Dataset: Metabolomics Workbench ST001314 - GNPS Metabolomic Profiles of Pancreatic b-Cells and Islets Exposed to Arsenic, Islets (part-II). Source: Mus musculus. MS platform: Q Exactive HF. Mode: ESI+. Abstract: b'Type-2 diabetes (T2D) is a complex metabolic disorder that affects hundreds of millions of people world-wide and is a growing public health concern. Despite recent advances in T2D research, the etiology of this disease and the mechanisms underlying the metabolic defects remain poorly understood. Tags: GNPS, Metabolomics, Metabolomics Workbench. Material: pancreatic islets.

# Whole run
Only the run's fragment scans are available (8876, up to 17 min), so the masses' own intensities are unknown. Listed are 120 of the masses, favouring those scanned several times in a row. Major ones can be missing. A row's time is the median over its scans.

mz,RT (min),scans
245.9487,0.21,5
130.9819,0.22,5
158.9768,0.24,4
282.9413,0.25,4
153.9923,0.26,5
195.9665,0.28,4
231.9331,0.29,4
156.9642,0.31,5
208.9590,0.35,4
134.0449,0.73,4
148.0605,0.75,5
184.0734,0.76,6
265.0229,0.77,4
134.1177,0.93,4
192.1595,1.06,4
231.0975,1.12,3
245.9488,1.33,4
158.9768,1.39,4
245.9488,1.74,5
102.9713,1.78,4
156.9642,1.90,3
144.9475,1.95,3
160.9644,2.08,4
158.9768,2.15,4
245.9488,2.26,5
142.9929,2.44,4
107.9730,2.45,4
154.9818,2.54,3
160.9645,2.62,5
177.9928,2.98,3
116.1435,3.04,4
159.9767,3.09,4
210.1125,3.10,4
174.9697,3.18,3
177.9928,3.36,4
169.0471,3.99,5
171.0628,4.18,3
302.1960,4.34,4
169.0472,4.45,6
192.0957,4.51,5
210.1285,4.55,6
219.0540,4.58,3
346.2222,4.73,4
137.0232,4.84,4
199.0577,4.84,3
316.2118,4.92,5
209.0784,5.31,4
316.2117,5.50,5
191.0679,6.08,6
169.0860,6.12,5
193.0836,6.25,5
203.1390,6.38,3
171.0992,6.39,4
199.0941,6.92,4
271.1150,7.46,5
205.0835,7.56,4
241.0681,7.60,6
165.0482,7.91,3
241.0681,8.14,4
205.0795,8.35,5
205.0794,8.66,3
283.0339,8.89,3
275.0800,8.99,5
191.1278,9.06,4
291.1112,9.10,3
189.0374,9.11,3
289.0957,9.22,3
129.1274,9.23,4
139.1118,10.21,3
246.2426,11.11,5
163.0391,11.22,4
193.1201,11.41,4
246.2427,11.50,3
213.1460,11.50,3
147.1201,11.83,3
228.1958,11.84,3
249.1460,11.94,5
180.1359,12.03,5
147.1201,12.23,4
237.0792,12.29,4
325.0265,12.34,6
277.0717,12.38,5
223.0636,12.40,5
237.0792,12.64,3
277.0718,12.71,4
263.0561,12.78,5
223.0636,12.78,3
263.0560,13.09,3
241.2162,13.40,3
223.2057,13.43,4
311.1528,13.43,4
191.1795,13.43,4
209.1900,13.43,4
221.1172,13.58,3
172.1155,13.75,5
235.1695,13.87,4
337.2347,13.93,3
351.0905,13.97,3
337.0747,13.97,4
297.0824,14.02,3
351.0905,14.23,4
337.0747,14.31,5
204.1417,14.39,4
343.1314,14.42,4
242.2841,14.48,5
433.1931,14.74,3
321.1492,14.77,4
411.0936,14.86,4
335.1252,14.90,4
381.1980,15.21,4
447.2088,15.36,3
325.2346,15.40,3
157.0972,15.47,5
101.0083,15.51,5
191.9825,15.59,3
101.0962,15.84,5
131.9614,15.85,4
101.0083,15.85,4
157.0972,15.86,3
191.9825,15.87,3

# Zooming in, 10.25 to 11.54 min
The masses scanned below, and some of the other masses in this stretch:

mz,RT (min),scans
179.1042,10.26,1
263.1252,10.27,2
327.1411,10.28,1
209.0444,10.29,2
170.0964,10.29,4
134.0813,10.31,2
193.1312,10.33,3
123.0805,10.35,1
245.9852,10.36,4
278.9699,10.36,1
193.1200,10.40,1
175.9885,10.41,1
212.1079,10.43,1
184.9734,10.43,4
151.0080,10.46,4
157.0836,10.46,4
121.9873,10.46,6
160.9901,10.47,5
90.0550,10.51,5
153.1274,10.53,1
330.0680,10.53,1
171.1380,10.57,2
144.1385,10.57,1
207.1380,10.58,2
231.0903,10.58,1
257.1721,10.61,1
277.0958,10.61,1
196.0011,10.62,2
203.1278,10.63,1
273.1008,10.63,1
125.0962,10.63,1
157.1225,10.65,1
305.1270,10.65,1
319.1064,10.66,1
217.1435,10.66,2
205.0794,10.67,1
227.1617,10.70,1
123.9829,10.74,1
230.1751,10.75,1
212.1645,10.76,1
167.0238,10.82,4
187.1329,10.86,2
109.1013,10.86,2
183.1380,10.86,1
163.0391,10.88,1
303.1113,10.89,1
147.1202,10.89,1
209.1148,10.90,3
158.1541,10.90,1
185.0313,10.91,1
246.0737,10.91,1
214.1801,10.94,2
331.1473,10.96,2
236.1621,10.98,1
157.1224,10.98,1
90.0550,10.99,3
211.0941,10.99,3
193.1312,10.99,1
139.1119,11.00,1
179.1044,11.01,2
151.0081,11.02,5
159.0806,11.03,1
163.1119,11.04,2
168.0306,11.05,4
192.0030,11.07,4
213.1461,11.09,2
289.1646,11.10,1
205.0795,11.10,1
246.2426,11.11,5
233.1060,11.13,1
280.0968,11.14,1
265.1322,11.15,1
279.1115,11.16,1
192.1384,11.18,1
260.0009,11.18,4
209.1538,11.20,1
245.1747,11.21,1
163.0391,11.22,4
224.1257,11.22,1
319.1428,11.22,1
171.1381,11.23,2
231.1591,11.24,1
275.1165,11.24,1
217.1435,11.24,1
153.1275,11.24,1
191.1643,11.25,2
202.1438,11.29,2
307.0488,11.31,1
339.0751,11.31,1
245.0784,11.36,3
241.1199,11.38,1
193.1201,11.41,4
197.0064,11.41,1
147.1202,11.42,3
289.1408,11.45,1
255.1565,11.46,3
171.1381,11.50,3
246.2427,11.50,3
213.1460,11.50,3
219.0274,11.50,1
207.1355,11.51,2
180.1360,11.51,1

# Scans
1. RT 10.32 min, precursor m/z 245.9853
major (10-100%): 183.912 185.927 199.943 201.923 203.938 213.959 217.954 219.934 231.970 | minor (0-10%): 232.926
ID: Likely inorganic or metal-containing ion. (p = 0.80)

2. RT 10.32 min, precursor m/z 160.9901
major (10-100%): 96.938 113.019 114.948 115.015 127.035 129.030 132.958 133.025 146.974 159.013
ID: Probably not a sample metabolite as such: magnesium adduct ion, MgC7H5OS+. (p = 0.63)

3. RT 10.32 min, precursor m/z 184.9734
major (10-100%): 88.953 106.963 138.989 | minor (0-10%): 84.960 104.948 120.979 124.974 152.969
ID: Likely inorganic or metal-containing ion. (p = 0.80)

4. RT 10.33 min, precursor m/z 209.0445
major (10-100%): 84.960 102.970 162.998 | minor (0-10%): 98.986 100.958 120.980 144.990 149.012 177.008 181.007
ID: Probably not a sample metabolite as such: calcium adduct ion, CaC5H12N3O2Na+. (p = 0.66)

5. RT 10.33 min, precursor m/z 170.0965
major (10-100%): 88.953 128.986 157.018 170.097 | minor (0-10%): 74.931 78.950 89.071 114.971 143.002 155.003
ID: Tentative composition C12H12N+. Much of the strong signal is not assigned to this ion.

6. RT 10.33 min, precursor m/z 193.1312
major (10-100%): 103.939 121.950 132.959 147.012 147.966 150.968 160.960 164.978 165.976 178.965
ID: Likely inorganic or metal-containing ion. (p = 0.80)

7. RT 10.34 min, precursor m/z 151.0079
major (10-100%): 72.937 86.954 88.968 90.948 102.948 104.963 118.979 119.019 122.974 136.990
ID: Likely inorganic or metal-containing ion. (p = 0.80)

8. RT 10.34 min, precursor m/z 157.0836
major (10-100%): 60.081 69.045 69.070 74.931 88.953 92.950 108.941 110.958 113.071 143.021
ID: Tentative composition C6H14NaO3+. This spectrum alone may not be enough to confirm it.

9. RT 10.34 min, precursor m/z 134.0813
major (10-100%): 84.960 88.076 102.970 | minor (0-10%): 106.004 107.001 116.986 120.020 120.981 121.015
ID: Tentative composition C5H12NO3+. This ion alone may not settle the call. Much of the strong signal is not assigned to this ion.

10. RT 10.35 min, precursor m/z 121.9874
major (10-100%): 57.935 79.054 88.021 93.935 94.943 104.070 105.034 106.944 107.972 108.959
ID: Likely inorganic or metal-containing ion. (p = 0.80)

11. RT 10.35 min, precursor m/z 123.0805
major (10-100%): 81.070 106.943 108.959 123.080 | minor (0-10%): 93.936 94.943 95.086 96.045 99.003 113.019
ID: Ion C8H11O+, likely [M+H]+ of C8H10O; structure open.

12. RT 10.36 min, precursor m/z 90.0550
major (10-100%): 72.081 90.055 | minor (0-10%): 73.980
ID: Composition C3H8NO2+; not identified further. A better scan would help confirm this. Much of the strong signal is not assigned to this ion.

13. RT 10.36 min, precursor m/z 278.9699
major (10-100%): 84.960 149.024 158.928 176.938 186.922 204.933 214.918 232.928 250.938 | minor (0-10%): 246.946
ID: Likely inorganic or metal-containing ion. (p = 0.80)

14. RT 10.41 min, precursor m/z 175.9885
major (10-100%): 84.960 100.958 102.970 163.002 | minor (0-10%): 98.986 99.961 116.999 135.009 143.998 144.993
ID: Likely inorganic or metal-containing ion. (p = 0.80)

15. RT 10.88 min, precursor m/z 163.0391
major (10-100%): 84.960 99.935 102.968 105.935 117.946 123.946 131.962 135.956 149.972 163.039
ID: Likely inorganic or metal-containing ion. (p = 0.80)

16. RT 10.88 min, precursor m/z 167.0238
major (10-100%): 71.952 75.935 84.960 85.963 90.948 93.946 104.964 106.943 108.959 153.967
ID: Likely inorganic or metal-containing ion. (p = 0.80)

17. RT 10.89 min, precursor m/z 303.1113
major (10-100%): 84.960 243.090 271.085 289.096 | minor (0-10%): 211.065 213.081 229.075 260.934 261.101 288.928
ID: Probably not a sample metabolite as such: calcium adduct ion, CaC12H23O6+. (p = 0.62)

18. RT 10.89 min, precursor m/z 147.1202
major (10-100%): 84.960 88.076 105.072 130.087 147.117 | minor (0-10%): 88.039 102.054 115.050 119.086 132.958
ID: Tentative composition C8H19S+. Much of the strong signal is not assigned to this ion.

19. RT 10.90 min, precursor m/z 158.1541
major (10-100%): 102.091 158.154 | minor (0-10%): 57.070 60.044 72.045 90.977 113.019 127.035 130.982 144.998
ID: Tentative composition C9H20NO+. (p = 0.67).
Peak formulas, by exact mass: 57.070 C4H9+; 60.044 C2H6NO+ (loss of C7H14); 72.045 C3H6NO+ (loss of C6H14); 102.091 C5H12NO+ (loss of C4H8); 158.154 precursor

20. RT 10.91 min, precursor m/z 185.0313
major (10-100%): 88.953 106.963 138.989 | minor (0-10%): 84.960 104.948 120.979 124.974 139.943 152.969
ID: Likely inorganic or metal-containing ion. (p = 0.80)

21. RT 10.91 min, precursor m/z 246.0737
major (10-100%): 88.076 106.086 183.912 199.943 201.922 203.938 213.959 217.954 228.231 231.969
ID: No confident formula. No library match.

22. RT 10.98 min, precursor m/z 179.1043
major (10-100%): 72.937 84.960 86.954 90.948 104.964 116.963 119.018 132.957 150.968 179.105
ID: Tentative composition C9H16NaO2+. Possibly formed in the source. Much of the strong signal is not assigned to this ion.

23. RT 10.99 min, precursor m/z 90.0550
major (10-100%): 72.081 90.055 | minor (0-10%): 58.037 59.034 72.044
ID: Composition C3H8NO2+; not identified further. Much of the strong signal is not assigned to this ion.

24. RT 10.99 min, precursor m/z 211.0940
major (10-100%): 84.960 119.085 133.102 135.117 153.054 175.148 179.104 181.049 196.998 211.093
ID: Tentative composition C9H16NaO4+.

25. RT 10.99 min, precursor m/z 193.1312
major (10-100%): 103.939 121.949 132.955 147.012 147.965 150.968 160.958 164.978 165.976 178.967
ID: Likely inorganic or metal-containing ion. (p = 0.80)

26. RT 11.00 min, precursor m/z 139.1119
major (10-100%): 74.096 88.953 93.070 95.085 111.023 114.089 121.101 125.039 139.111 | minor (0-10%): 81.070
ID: Tentative composition C9H15O+. Much of the strong signal is not assigned to this ion.

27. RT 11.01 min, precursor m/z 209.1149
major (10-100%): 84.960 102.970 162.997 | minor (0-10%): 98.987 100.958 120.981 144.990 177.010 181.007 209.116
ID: Tentative composition C10H18NaO3+. This ion alone may not settle the call. Much of the strong signal is not assigned to this ion.

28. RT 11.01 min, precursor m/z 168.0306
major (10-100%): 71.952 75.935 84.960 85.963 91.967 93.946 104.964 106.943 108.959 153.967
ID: Likely inorganic or metal-containing ion. (p = 0.80)

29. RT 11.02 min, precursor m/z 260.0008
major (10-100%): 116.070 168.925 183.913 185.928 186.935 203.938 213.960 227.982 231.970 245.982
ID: Likely inorganic or metal-containing ion. (p = 0.80)

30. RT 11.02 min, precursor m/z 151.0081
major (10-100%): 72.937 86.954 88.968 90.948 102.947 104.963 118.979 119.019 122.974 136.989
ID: Likely inorganic or metal-containing ion. (p = 0.80)

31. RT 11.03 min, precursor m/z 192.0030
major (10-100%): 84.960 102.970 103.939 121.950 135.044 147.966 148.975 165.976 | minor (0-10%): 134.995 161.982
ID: Likely inorganic or metal-containing ion. (p = 0.80)

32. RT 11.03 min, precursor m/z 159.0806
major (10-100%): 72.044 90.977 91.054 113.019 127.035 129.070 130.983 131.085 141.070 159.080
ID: Ion C11H11O+, likely [M+H]+ of C11H10O; structure open. (p = 0.75).
Peak formulas, by exact mass: 91.054 C7H7+ (loss of C4H4O); 129.070 C10H9+ (loss of CH2O); 131.085 C10H11+ (loss of CO); 141.070 C11H9+ (loss of H2O); 159.080 precursor

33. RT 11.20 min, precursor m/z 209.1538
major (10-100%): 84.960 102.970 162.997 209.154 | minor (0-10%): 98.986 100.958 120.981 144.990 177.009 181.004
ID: Tentative composition C13H21O2+. This ion alone may not settle the call. Much of the strong signal is not assigned to this ion.

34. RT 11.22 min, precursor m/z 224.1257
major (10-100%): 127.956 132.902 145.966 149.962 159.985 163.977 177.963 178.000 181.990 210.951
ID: Composition C10H19NNaO3+; not identified further. This ion alone may not settle the call. Much of the strong signal is not assigned to this ion.

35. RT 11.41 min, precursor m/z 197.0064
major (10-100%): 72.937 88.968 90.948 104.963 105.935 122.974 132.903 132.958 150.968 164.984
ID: Likely inorganic or metal-containing ion. (p = 0.80)

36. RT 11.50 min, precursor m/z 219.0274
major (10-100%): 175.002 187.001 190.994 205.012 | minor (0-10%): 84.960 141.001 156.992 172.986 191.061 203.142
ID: Mass differences fit CH4O to 187.001. Formula candidates: C5H8N4O4P+ 0.27. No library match.

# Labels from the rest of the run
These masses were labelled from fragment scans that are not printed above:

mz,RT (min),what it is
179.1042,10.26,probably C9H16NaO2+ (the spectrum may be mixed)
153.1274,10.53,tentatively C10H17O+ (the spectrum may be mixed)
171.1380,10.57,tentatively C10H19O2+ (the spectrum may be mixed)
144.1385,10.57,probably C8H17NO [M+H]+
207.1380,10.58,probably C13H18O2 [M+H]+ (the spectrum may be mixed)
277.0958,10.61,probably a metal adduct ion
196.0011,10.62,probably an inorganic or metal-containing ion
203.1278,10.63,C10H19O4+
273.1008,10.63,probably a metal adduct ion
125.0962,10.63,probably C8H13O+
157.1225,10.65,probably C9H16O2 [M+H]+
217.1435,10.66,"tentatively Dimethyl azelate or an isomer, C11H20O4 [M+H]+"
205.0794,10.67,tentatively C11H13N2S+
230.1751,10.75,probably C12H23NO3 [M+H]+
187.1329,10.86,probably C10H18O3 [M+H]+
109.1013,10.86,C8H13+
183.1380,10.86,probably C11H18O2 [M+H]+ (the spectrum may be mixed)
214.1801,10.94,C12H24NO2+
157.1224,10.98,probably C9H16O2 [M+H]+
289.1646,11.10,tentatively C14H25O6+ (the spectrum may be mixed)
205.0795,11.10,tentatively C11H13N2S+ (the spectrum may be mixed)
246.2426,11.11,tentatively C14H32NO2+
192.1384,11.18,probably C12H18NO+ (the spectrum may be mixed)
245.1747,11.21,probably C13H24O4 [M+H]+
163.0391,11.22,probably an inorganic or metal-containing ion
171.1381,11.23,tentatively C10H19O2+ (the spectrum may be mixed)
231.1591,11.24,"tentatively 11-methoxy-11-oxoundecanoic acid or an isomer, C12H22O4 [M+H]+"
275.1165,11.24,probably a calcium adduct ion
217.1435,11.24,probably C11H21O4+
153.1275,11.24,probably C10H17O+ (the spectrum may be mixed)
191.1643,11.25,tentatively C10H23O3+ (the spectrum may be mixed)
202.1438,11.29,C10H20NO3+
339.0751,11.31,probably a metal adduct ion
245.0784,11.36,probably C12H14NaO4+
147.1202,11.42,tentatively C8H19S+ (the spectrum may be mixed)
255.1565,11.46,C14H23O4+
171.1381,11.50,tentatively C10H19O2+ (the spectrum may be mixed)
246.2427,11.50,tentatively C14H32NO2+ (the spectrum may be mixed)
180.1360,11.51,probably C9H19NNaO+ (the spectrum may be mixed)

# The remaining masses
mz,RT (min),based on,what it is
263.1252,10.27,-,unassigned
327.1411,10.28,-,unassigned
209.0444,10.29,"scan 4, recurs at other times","probably a calcium adduct ion (perhaps background, or a peak's tail)"
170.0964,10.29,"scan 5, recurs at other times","tentatively C12H12N+ (the spectrum may be mixed) (perhaps background, or a peak's tail)"
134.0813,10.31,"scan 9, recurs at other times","tentatively C5H12NO3+ (the spectrum may be mixed) (perhaps background, or a peak's tail)"
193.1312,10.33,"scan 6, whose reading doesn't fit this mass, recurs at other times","unassigned (perhaps background, or a peak's tail)"
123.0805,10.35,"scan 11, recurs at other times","probably C8H10O [M+H]+ (perhaps background, or a peak's tail)"
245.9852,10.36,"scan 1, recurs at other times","probably an inorganic or metal-containing ion (perhaps background, or a peak's tail)"
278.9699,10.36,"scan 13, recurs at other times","probably an inorganic or metal-containing ion (perhaps background, or a peak's tail)"
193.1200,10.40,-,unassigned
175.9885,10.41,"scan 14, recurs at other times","probably an inorganic or metal-containing ion (perhaps background, or a peak's tail)"
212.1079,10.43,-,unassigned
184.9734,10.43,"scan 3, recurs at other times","probably an inorganic or metal-containing ion (perhaps background, or a peak's tail)"
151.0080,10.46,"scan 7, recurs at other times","probably an inorganic or metal-containing ion (perhaps background, or a peak's tail)"
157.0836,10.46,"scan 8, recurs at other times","tentatively C6H14NaO3+ (perhaps background, or a peak's tail)"
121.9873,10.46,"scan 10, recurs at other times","probably an inorganic or metal-containing ion (perhaps background, or a peak's tail)"
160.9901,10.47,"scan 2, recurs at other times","probably a magnesium adduct ion (perhaps background, or a peak's tail)"
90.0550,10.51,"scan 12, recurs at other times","probably C3H8NO2+ (the spectrum may be mixed) (perhaps background, or a peak's tail)"
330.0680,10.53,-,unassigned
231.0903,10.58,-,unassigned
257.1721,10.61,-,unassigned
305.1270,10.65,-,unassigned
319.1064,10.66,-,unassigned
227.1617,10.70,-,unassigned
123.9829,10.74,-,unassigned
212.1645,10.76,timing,probably [M+H-H2O]+ of the molecule that gives 230.1751 (C12H23NO3)
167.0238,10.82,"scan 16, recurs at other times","probably an inorganic or metal-containing ion (perhaps background, or a peak's tail)"
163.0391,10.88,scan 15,probably an inorganic or metal-containing ion
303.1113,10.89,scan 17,probably a calcium adduct ion
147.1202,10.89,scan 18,tentatively C8H19S+ (the spectrum may be mixed)
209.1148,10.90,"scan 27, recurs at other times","tentatively C10H18NaO3+ (the spectrum may be mixed) (perhaps background, or a peak's tail)"
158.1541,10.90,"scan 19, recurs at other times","tentatively C9H20NO+ (perhaps background, or a peak's tail)"
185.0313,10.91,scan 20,probably an inorganic or metal-containing ion
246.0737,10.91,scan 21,unassigned
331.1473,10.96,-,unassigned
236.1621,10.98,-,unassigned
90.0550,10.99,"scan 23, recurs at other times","probably C3H8NO2+ (the spectrum may be mixed) (perhaps background, or a peak's tail)"
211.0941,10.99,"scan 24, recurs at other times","tentatively C9H16NaO4+ (perhaps background, or a peak's tail)"
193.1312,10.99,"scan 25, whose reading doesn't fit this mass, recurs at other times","unassigned (perhaps background, or a peak's tail)"
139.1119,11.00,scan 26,tentatively C9H15O+ (the spectrum may be mixed)
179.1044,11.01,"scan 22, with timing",probably [M+Na]+ of the molecule that gives 157.1224 (C9H16O2)
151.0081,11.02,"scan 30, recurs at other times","probably an inorganic or metal-containing ion (perhaps background, or a peak's tail)"
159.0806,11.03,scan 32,probably C11H10O [M+H]+
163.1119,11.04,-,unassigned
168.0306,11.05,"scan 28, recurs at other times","probably an inorganic or metal-containing ion (perhaps background, or a peak's tail)"
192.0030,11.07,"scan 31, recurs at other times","probably an inorganic or metal-containing ion (perhaps background, or a peak's tail)"
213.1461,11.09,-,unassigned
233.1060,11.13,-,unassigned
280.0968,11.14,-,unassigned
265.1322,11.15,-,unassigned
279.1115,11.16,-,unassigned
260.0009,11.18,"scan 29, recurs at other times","probably an inorganic or metal-containing ion (perhaps background, or a peak's tail)"
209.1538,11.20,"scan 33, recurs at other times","tentatively C13H21O2+ (the spectrum may be mixed) (perhaps background, or a peak's tail)"
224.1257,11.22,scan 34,probably C10H19NNaO3+ (the spectrum may be mixed)
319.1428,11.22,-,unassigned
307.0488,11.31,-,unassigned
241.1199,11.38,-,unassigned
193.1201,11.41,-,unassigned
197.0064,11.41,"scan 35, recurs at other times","probably an inorganic or metal-containing ion (perhaps background, or a peak's tail)"
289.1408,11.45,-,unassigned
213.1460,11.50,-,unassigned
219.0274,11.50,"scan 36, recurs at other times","unassigned (perhaps background, or a peak's tail)"
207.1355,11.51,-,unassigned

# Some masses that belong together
- At 10.75 min, 2 masses probably come from one molecule, C12H23NO3: 230.1751 [M+H]+ and 212.1645 [M+H-H2O]+.
- At 10.98 min, 2 masses probably come from one molecule, C9H16O2: 157.1224 [M+H]+ and 179.1044 [M+Na]+.